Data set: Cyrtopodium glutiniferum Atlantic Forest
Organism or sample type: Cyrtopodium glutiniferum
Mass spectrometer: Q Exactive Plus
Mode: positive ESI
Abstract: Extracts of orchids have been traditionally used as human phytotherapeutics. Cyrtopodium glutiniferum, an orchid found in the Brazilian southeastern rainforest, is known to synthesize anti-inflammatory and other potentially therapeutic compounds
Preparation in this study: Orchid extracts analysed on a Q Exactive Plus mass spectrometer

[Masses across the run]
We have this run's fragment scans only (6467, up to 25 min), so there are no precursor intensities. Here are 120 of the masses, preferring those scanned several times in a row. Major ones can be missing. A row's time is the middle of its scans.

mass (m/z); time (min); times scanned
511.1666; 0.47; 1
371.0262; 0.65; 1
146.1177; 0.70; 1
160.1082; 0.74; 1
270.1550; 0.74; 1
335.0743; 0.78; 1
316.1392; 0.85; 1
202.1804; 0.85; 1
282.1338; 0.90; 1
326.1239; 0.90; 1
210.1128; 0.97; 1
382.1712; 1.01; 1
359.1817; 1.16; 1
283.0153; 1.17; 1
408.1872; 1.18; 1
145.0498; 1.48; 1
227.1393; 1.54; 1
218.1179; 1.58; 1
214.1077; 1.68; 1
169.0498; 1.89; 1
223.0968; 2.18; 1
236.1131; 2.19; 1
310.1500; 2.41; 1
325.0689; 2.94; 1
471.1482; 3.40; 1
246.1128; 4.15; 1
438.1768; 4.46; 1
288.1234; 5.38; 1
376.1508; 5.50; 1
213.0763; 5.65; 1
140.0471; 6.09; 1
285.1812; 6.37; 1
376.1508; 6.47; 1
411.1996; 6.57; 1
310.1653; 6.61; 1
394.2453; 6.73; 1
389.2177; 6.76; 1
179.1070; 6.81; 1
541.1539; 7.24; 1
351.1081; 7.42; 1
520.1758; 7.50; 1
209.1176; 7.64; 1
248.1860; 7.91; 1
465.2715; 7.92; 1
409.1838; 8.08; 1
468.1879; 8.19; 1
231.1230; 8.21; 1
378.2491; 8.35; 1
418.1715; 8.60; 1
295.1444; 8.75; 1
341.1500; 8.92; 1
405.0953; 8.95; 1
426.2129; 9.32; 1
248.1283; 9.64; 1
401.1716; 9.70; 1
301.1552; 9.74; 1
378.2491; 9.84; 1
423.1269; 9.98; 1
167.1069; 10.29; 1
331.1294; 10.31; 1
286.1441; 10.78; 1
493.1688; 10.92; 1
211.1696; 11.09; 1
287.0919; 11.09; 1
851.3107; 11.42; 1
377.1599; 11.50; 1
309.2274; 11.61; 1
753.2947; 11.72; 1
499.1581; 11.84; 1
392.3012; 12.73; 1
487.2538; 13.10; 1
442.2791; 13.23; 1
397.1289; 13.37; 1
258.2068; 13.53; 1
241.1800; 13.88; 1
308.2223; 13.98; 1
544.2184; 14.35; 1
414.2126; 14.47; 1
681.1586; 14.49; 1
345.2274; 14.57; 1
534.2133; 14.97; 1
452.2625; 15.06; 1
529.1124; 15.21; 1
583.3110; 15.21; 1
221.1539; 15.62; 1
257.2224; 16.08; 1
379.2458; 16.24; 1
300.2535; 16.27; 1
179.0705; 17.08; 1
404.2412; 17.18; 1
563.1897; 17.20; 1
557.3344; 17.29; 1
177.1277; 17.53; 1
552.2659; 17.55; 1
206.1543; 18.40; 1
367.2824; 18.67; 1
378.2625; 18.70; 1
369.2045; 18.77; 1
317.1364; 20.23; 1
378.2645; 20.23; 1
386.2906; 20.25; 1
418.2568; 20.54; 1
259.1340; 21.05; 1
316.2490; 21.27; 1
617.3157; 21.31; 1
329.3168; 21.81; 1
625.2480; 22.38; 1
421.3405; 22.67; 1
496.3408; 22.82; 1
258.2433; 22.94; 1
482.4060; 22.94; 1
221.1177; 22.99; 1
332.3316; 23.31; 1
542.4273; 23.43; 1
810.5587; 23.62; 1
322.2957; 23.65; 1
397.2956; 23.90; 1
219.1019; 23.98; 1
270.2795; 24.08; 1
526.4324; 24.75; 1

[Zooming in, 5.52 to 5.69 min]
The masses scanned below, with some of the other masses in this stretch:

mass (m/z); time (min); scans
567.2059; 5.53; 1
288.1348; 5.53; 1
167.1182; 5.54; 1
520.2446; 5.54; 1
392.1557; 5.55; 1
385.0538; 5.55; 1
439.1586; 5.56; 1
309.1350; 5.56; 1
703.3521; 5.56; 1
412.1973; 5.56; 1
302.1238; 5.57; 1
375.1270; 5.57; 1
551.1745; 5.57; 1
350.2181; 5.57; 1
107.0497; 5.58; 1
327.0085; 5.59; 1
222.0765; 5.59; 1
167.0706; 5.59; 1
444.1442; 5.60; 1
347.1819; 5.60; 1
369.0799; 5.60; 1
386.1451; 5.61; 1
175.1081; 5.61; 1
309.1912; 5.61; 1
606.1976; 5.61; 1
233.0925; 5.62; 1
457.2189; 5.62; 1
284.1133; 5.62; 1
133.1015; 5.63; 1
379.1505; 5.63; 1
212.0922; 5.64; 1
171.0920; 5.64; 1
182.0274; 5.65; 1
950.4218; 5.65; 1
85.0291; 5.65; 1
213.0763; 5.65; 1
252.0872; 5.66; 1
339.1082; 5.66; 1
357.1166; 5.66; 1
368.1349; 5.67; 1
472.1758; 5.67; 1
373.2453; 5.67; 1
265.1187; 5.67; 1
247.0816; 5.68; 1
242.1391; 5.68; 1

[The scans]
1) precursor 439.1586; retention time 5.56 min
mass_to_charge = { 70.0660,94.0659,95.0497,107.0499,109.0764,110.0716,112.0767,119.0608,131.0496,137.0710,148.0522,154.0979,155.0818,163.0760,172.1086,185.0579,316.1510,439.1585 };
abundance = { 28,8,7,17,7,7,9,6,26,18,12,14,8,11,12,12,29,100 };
Small ions: 172.1086 C7H14N3O2+, 155.0818 C7H11N2O2+, 154.0979 C7H12N3O+, 119.0608 C7H7N2+, 112.0767 C6H10NO+, 110.0716 C5H8N3+, 109.0764 C6H9N2+, 107.0499 C7H7O+, 95.0497 C6H7O+, 94.0659 C6H8N+. Often a marker: 110.0716 (histidine immonium); isomers are possible.

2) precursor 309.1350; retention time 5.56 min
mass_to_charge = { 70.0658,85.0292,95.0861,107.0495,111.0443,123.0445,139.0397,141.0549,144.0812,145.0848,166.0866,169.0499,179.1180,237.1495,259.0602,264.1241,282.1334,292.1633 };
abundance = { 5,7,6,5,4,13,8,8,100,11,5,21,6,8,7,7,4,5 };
Tentative formulas, best first: C17H17N4O2+ 0.19. Small ions: 144.0812 C10H10N+, 141.0549 C7H9O3+, 139.0397 C7H7O3+, 123.0445 C7H7O2+, 107.0495 C7H7O+, 95.0861 C7H11+, 85.0292 C4H5O2+, 70.0658 C4H8N+.

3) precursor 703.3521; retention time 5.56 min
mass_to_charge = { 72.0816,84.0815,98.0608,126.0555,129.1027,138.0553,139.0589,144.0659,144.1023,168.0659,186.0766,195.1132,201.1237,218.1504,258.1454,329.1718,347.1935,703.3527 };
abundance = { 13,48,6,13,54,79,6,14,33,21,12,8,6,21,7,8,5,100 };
Best ion formula, uncertain: C30H51N6O13+. (p = 0.65).
Assigned peaks: 72.0816: C4H10N+; 84.0815: C5H10N+; 98.0608: C5H8NO+; 126.0555: C6H8NO2+; 129.1027: C6H13N2O+; 138.0553: C7H8NO2+; 144.0659: C6H10NO3+; 144.1023: C7H14NO2+; 168.0659: C8H10NO3+; 186.0766: C8H12NO4+; 195.1132: C10H15N2O2+; 201.1237: C9H17N2O3+; 218.1504: C9H20N3O3+; 258.1454: C11H20N3O4+; 329.1718: C15H25N2O6+; 347.1935: C14H27N4O6+; 703.3527: precursor

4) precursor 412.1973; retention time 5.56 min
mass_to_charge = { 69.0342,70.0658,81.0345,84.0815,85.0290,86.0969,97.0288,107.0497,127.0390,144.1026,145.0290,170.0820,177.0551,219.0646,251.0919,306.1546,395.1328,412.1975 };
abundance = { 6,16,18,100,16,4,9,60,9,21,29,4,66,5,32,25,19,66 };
Small ions: 144.1026 C7H14NO2+, 107.0497 C7H7O+, 97.0288 C5H5O2+, 85.0290 C4H5O2+, 84.0815 C5H10N+, 70.0658 C4H8N+, 69.0342 C4H5O+. Often a marker: 84.0815 (lysine or pipecolate immonium), 70.0658 (proline immonium); isomers are possible.

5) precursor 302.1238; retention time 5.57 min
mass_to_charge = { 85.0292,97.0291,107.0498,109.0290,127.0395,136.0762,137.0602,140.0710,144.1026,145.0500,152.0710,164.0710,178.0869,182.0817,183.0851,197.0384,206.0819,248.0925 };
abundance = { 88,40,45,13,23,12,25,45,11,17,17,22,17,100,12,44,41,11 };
C13H20NO7+; most likely C13H19NO7 as [M+H]+. No structure assigned. (p = 0.94).
Assigned peaks: 85.0292: C4H5O2+; 97.0291: C5H5O2+; 107.0498: C7H7O+; 109.0290: C6H5O2+; 127.0395: C6H7O3+; 136.0762: C8H10NO+; 137.0602: C8H9O2+; 140.0710: C7H10NO2+; 144.1026: C7H14NO2+; 145.0500: C6H9O4+; 152.0710: C8H10NO2+; 164.0710: C9H10NO2+; 178.0869: C10H12NO2+; 182.0817: C9H12NO3+; 206.0819: C11H12NO3+; 248.0925: C13H14NO4+
Chance of each structure for C13H19NO7 [M+H]+: CCC1=C(C)C(=O)N(C2OC(CO)C(O)C(O)C2O)C1=O: 0.15; other: 0.85

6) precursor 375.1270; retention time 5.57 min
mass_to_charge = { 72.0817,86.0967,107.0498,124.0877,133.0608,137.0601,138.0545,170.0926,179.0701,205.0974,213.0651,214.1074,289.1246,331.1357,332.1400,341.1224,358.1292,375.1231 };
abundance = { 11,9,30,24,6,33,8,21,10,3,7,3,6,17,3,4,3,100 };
Small ions: 124.0877 C6H10N3+, 107.0498 C7H7O+, 86.0967 C5H12N+. Often a marker: 86.0967 (leucine or isoleucine immonium); isomers are possible.

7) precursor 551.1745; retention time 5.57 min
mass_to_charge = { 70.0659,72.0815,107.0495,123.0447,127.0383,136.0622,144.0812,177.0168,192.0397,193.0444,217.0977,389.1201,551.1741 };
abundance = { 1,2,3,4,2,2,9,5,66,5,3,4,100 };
Small ions: 144.0812 C10H10N+, 123.0447 C7H7O2+.

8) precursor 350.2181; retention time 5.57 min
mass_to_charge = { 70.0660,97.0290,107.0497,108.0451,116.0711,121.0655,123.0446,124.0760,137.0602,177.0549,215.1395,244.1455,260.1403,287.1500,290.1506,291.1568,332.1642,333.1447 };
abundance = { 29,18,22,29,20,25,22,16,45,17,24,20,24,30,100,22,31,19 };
Best ion formula, uncertain: C16H32NO7+. This ion alone may not settle the call.

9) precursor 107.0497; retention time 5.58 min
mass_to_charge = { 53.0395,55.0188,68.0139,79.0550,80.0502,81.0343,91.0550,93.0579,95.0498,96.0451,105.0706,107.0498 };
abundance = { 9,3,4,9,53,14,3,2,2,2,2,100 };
Ion formula C7H7O+; adduct and structure open. Possibly formed in the source.

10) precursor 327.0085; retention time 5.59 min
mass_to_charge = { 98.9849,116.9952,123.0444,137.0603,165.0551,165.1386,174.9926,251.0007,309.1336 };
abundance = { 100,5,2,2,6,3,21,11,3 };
Best ion formula, uncertain: C9H19Cl3O4P+.

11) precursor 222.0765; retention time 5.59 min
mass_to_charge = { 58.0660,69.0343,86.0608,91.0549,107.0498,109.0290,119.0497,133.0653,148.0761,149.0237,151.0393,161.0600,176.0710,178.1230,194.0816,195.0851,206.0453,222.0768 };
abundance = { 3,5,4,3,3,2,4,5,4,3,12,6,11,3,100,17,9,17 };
C11H12NO4+; most likely C11H11NO4 as [M+H]+. No structure assigned. (p = 0.84).
Assigned peaks: 69.0343: C4H5O+; 119.0497: C8H7O+; 133.0653: C9H9O+; 148.0761: C9H10NO+; 151.0393: C8H7O3+; 161.0600: C10H9O2+; 176.0710: C10H10NO2+; 194.0816: C10H12NO3+; 206.0453: C10H8NO4+; 222.0768: precursor

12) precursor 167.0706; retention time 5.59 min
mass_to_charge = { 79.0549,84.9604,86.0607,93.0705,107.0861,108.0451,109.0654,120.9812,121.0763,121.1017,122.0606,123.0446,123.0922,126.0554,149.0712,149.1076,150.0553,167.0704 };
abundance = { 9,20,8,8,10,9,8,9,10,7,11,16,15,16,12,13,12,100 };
Ion formula C9H11O3+; adduct and structure open. Possibly formed in the source.

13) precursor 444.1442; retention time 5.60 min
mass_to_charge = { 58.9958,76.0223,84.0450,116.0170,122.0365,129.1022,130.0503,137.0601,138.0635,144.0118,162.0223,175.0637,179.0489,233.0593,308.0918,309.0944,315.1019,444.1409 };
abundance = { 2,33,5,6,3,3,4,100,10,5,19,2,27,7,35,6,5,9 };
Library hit: COc1cc(CNC(CCC(=O)NC(CS)C(=O)NCC(=O)O)C(=O)O)ccc1O; C18H25N3O8S; [M+H]+. Stereochemistry is not determined.
Assigned peaks: 58.9958: C2H3S+; 76.0223: C2H6NS+; 84.0450: C4H6NO+; 116.0170: C4H6NOS+; 130.0503: C5H8NO3+; 137.0601: C8H9O2+; 144.0118: C5H6NO2S+; 162.0223: C5H8NO3S+; 179.0489: C5H11N2O3S+; 308.0918: C10H18N3O6S+; 444.1409: precursor

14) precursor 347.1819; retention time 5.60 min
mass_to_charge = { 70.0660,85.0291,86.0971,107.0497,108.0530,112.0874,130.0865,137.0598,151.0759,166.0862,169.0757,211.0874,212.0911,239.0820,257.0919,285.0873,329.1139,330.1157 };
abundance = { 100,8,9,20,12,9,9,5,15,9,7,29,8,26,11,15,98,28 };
Small ions: 130.0865 C6H12NO2+, 112.0874 C5H10N3+, 107.0497 C7H7O+, 86.0971 C5H12N+, 85.0291 C4H5O2+.

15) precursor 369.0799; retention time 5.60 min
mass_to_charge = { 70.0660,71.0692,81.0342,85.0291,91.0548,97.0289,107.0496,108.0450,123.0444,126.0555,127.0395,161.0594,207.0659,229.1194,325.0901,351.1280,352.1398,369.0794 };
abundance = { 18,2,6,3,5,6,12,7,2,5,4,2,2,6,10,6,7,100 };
Precursor loses CO2 to 325.0901. Small ions: 127.0395 C6H7O3+, 126.0555 C6H8NO2+, 123.0444 C7H7O2+, 108.0450 C6H6NO+, 107.0496 C7H7O+, 97.0289 C5H5O2+, 91.0548 C7H7+, 85.0291 C4H5O2+, 81.0342 C5H5O+. Often a marker: 91.0548 (benzyl or tropylium); isomers are possible.

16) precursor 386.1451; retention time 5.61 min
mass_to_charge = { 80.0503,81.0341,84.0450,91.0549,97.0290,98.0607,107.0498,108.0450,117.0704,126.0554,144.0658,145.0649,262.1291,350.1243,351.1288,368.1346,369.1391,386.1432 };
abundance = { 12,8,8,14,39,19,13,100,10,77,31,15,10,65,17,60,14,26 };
C17H24NO9+; most likely C17H23NO9 as [M+H]+. No structure assigned. (p = 0.96).
Assigned peaks: 80.0503: C5H6N+; 81.0341: C5H5O+; 84.0450: C4H6NO+; 91.0549: C7H7+; 97.0290: C5H5O2+; 98.0607: C5H8NO+; 107.0498: C7H7O+; 108.0450: C6H6NO+; 117.0704: C9H9+; 126.0554: C6H8NO2+; 144.0658: C6H10NO3+; 145.0649: C10H9O+; 262.1291: C11H20NO6+; 350.1243: C17H20NO7+; 386.1432: precursor

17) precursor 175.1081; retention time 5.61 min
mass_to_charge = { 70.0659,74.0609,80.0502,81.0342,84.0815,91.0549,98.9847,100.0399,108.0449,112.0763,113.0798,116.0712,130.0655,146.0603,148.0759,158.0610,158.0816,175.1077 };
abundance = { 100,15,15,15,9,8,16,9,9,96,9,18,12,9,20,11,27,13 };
Ion formula C7H15N2O3+; adduct and structure open. (p = 0.99).
Assigned peaks: 70.0659: C4H8N+; 74.0609: C3H8NO+; 80.0502: C5H6N+; 81.0342: C5H5O+; 84.0815: C5H10N+; 100.0399: C4H6NO2+; 108.0449: C6H6NO+; 112.0763: C6H10NO+; 116.0712: C5H10NO2+; 158.0816: C7H12NO3+; 175.1077: precursor

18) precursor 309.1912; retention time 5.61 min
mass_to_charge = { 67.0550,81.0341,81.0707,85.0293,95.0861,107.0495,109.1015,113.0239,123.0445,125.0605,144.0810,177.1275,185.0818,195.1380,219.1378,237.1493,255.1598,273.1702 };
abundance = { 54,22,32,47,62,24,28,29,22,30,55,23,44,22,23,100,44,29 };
Precursor loses 2 H2O to 273.1702, 3 H2O to 255.1598. Small ions: 109.1015 C8H13+, 107.0495 C7H7O+, 95.0861 C7H11+, 85.0293 C4H5O2+, 81.0707 C6H9+, 81.0341 C5H5O+.

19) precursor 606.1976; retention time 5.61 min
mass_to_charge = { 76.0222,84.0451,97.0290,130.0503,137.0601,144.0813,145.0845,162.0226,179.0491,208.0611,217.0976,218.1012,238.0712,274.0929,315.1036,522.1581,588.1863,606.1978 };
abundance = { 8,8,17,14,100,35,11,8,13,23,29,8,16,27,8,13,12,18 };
Best ion formula, uncertain: C24H36N3O13S+. (p = 0.59).
Assigned peaks: 76.0222: C2H6NS+; 84.0451: C4H6NO+; 97.0290: C5H5O2+; 130.0503: C5H8NO3+; 137.0601: C8H9O2+; 144.0813: C10H10N+; 162.0226: C5H8NO3S+; 208.0611: C10H10NO4+; 217.0976: C12H13N2O2+; 238.0712: C11H12NO5+; 274.0929: C11H16NO7+; 315.1036: C21H15O3+; 522.1581: C23H28N3O9S+; 606.1978: precursor

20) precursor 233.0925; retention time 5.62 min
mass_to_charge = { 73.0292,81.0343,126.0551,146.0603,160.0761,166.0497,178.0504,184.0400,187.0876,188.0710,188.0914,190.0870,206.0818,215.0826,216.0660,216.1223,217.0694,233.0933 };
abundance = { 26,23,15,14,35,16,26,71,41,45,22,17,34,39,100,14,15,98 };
Ion formula C12H13N2O3+; adduct and structure open. (p = 0.99).
Assigned peaks: 73.0292: C3H5O2+; 81.0343: C5H5O+; 126.0551: C6H8NO2+; 146.0603: C9H8NO+; 160.0761: C10H10NO+; 166.0497: C8H8NO3+; 178.0504: C9H8NO3+; 184.0400: C11H6NO2+; 187.0876: C11H11N2O+; 188.0710: C11H10NO2+; 190.0870: C11H12NO2+; 206.0818: C11H12NO3+; 215.0826: C12H11N2O2+; 216.0660: C12H10NO3+; 233.0933: precursor

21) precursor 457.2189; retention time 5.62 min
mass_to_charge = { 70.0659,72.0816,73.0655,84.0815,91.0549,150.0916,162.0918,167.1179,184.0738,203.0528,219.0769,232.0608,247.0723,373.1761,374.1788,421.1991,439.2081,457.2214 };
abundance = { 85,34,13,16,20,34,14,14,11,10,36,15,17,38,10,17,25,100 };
C21H33N2O9+; most likely C21H32N2O9 as [M+H]+. No structure assigned. A better scan would help confirm this. (p = 0.85).
Assigned peaks: 70.0659: C4H8N+; 72.0816: C4H10N+; 73.0655: C4H9O+; 84.0815: C5H10N+; 91.0549: C7H7+; 150.0916: C9H12NO+; 162.0918: C10H12NO+; 167.1179: C9H15N2O+; 203.0528: C3H11N2O8+; 219.0769: C11H11N2O3+; 232.0608: C12H10NO4+; 247.0723: C12H11N2O4+; 421.1991: C21H29N2O7+; 457.2214: precursor

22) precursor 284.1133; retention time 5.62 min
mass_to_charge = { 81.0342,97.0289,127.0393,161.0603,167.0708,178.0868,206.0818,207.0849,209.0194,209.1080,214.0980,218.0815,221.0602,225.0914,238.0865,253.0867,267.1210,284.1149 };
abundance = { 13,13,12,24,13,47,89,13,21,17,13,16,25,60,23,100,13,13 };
Precursor loses C8H13NO5 to 81.0342. Small ions: 127.0393 C6H7O3+, 97.0289 C5H5O2+, 81.0342 C5H5O+.

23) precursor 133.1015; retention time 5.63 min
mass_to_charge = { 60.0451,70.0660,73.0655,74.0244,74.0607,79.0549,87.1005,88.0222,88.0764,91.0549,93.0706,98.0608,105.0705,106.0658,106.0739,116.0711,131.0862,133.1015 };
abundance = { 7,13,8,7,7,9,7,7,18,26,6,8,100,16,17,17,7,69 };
Precursor loses C2H4 to 105.0705, C3H6 to 91.0549. Small ions: 131.0862 C10H11+, 105.0705 C8H9+, 93.0706 C7H9+, 91.0549 C7H7+, 79.0549 C6H7+. Often a marker: 91.0549 (benzyl or tropylium); isomers are possible.

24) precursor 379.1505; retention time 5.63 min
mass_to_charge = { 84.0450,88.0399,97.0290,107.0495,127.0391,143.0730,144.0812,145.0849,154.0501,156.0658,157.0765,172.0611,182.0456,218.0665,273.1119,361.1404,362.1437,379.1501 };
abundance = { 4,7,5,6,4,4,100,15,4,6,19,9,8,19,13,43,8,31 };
C18H23N2O7+; most likely C18H22N2O7 as [M+H]+. No structure assigned. (p = 0.97). Likely class: Indoles and derivatives.
Assigned peaks: 84.0450: C4H6NO+; 88.0399: C3H6NO2+; 97.0290: C5H5O2+; 107.0495: C7H7O+; 127.0391: C6H7O3+; 144.0812: C10H10N+; 154.0501: C7H8NO3+; 156.0658: C7H10NO3+; 157.0765: C10H9N2+; 172.0611: C7H10NO4+; 182.0456: C8H8NO4+; 218.0665: C8H12NO6+; 361.1404: C18H21N2O6+; 379.1501: precursor
Chance of each structure for C18H22N2O7 [M+H]+: O=C(CN1Cc2[nH]c3ccccc3c2CC1C(=O)O)C(O)C(O)C(O)CO (in silico): 0.06; O=C(O)C1Cc2c([nH]c3ccccc23)CN1CC1(O)OC(CO)C(O)C1O (in silico): 0.04; other: 0.90

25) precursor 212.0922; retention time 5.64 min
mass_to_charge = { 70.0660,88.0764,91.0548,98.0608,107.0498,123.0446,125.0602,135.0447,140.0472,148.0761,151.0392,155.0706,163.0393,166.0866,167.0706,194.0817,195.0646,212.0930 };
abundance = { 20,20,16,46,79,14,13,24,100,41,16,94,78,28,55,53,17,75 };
C10H14NO4+; most likely C10H13NO4 as [M+H]+. No structure assigned. (p = 0.75).
Assigned peaks: 70.0660: C4H8N+; 88.0764: C4H10NO+; 91.0548: C7H7+; 98.0608: C5H8NO+; 107.0498: C7H7O+; 123.0446: C7H7O2+; 125.0602: C7H9O2+; 135.0447: C8H7O2+; 140.0472: C7H8O3+•; 148.0761: C9H10NO+; 151.0392: C8H7O3+; 155.0706: C8H11O3+; 163.0393: C9H7O3+; 166.0866: C9H12NO2+; 167.0706: C9H11O3+; 194.0817: C10H12NO3+; 212.0930: precursor
Chance of each structure for C10H13NO4 [M+H]+: 2-amino-1-(4-hydroxy-3,5-dimethoxyphenyl)ethanone, COc1cc(C(=O)CN)cc(OC)c1O: 0.13; other: 0.87

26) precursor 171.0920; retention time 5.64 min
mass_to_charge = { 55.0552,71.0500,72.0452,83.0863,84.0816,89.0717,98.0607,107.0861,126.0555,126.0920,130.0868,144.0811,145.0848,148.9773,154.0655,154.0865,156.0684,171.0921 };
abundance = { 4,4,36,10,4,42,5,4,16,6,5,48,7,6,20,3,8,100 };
Best ion formula, uncertain: C11H11N2+.

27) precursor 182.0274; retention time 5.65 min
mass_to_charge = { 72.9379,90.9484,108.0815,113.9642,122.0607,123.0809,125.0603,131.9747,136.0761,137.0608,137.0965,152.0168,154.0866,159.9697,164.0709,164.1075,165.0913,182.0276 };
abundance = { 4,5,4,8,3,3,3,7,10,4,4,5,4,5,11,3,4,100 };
Precursor loses CH2O to 152.0168, C5H8 to 113.9642. Small ions: 122.0607 C7H8NO+.

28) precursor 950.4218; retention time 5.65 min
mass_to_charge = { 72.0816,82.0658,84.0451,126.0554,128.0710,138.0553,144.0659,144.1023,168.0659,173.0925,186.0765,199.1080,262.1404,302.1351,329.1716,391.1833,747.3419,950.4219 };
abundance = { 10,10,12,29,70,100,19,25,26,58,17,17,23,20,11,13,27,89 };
Tentatively Cymbidine A, CC(=O)NC1C(OC2C3COC(O3)C(NC(C)=O)C2OC(C)C(=O)NC(C(=O)NC(CCC(=O)NC(CCCC(N)C(=O)O)C(=O)NC(C)C(=O)O)C(=O)O)C(C)C)OC(CO)C(O)C1O or a related isomer (C39H63N7O20, [M+H]+). (p = 0.52). Likely class: Carboxylic acids and derivatives.
Assigned peaks: 72.0816: C4H10N+; 82.0658: C5H8N+; 84.0451: C4H6NO+; 126.0554: C6H8NO2+; 128.0710: C6H10NO2+; 138.0553: C7H8NO2+; 144.0659: C6H10NO3+; 144.1023: C7H14NO2+; 168.0659: C8H10NO3+; 173.0925: C7H13N2O3+; 186.0765: C8H12NO4+; 199.1080: C9H15N2O3+; 262.1404: C10H20N3O5+; 302.1351: C10H18N6O5+•; 329.1716: C15H25N2O6+; 747.3419: C30H55N2O19+; 950.4219: precursor
Chance of each structure for C39H63N7O20 [M+H]+: Cymbidine A, CC(=O)NC1C(OC2C3COC(O3)C(NC(C)=O)C2OC(C)C(=O)NC(C(=O)NC(CCC(=O)NC(CCCC(N)C(=O)O)C(=O)NC(C)C(=O)O)C(=O)O)C(C)C)OC(CO)C(O)C1O: 0.35; other: 0.65

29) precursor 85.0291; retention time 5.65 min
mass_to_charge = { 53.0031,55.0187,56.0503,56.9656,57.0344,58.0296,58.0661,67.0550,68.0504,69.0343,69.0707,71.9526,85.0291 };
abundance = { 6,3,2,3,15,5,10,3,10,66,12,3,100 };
Best ion formula, uncertain: C4H5O2+.

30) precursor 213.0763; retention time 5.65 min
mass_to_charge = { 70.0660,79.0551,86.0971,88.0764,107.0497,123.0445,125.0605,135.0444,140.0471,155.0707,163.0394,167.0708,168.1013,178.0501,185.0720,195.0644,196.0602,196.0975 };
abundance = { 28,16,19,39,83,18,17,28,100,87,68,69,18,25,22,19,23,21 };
Precursor loses CH2O2 to 167.0708. Small ions: 155.0707 C8H11O3+, 125.0605 C7H9O2+, 123.0445 C7H7O2+, 107.0497 C7H7O+, 79.0551 C6H7+.

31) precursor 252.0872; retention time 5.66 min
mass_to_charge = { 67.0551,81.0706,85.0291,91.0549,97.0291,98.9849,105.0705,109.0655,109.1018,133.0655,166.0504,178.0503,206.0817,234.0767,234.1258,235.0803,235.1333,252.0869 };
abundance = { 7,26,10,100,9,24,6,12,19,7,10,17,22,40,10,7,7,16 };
Ion formula C12H14NO5+; adduct and structure open. (p = 0.99).
Assigned peaks: 67.0551: C5H7+; 81.0706: C6H9+; 85.0291: C4H5O2+; 91.0549: C7H7+; 97.0291: C5H5O2+; 105.0705: C8H9+; 109.0655: C7H9O+; 133.0655: C9H9O+; 166.0504: C8H8NO3+; 178.0503: C9H8NO3+; 206.0817: C11H12NO3+; 234.0767: C12H12NO4+; 252.0869: precursor

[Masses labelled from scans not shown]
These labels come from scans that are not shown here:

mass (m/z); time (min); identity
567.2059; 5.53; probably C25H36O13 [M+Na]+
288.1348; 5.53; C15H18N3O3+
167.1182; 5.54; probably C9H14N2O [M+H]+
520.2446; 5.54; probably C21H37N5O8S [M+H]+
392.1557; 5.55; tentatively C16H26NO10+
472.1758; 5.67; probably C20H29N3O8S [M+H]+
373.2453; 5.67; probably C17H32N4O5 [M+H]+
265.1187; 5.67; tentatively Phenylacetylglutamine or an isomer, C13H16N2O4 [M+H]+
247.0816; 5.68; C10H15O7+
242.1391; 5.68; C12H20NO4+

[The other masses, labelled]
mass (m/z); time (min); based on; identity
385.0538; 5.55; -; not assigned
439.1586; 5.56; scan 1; not assigned
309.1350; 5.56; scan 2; not assigned
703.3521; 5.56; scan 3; tentatively C30H51N6O13+
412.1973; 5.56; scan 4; not assigned
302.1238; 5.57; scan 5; probably C13H19NO7 [M+H]+
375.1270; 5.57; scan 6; not assigned
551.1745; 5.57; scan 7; not assigned
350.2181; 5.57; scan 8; tentatively C16H32NO7+
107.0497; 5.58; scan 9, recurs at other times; probably C7H7O+ (perhaps background, or a peak's tail)
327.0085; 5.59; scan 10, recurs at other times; tentatively C9H19Cl3O4P+ (perhaps background, or a peak's tail)
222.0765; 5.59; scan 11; probably C11H11NO4 [M+H]+
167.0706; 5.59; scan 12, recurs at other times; probably C9H11O3+ (perhaps background, or a peak's tail)
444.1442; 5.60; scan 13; putatively COc1cc(CNC(CCC(=O)NC(CS)C(=O)NCC(=O)O)C(=O)O)ccc1O, C18H25N3O8S [M+H]+
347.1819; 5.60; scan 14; not assigned
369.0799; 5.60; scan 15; not assigned
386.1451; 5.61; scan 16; probably C17H23NO9 [M+H]+
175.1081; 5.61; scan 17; C7H15N2O3+
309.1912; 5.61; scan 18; not assigned
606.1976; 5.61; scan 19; tentatively C24H36N3O13S+
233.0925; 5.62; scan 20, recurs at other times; C12H13N2O3+ (perhaps background, or a peak's tail)
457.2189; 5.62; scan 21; probably C21H32N2O9 [M+H]+
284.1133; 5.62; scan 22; not assigned
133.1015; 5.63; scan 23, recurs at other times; not assigned (perhaps background, or a peak's tail)
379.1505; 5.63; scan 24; probably C18H22N2O7 [M+H]+
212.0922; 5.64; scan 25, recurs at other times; probably C10H13NO4 [M+H]+ (perhaps background, or a peak's tail)
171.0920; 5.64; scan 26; tentatively C11H11N2+
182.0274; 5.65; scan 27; not assigned
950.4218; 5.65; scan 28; tentatively Cymbidine A or an isomer, C39H63N7O20 [M+H]+
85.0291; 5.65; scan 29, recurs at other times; tentatively C4H5O2+ (perhaps background, or a peak's tail)
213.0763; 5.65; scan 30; not assigned
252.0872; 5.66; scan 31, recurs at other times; C12H14NO5+ (perhaps background, or a peak's tail)
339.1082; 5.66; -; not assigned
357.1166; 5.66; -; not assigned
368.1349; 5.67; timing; probably [M+H-H2O]+ of the molecule that gives 386.1451 (C17H23NO9)

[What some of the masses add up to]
- At 5.61 min, 2 masses probably come from one molecule, C17H23NO9: 386.1451 [M+H]+ and 368.1349 [M+H-H2O]+.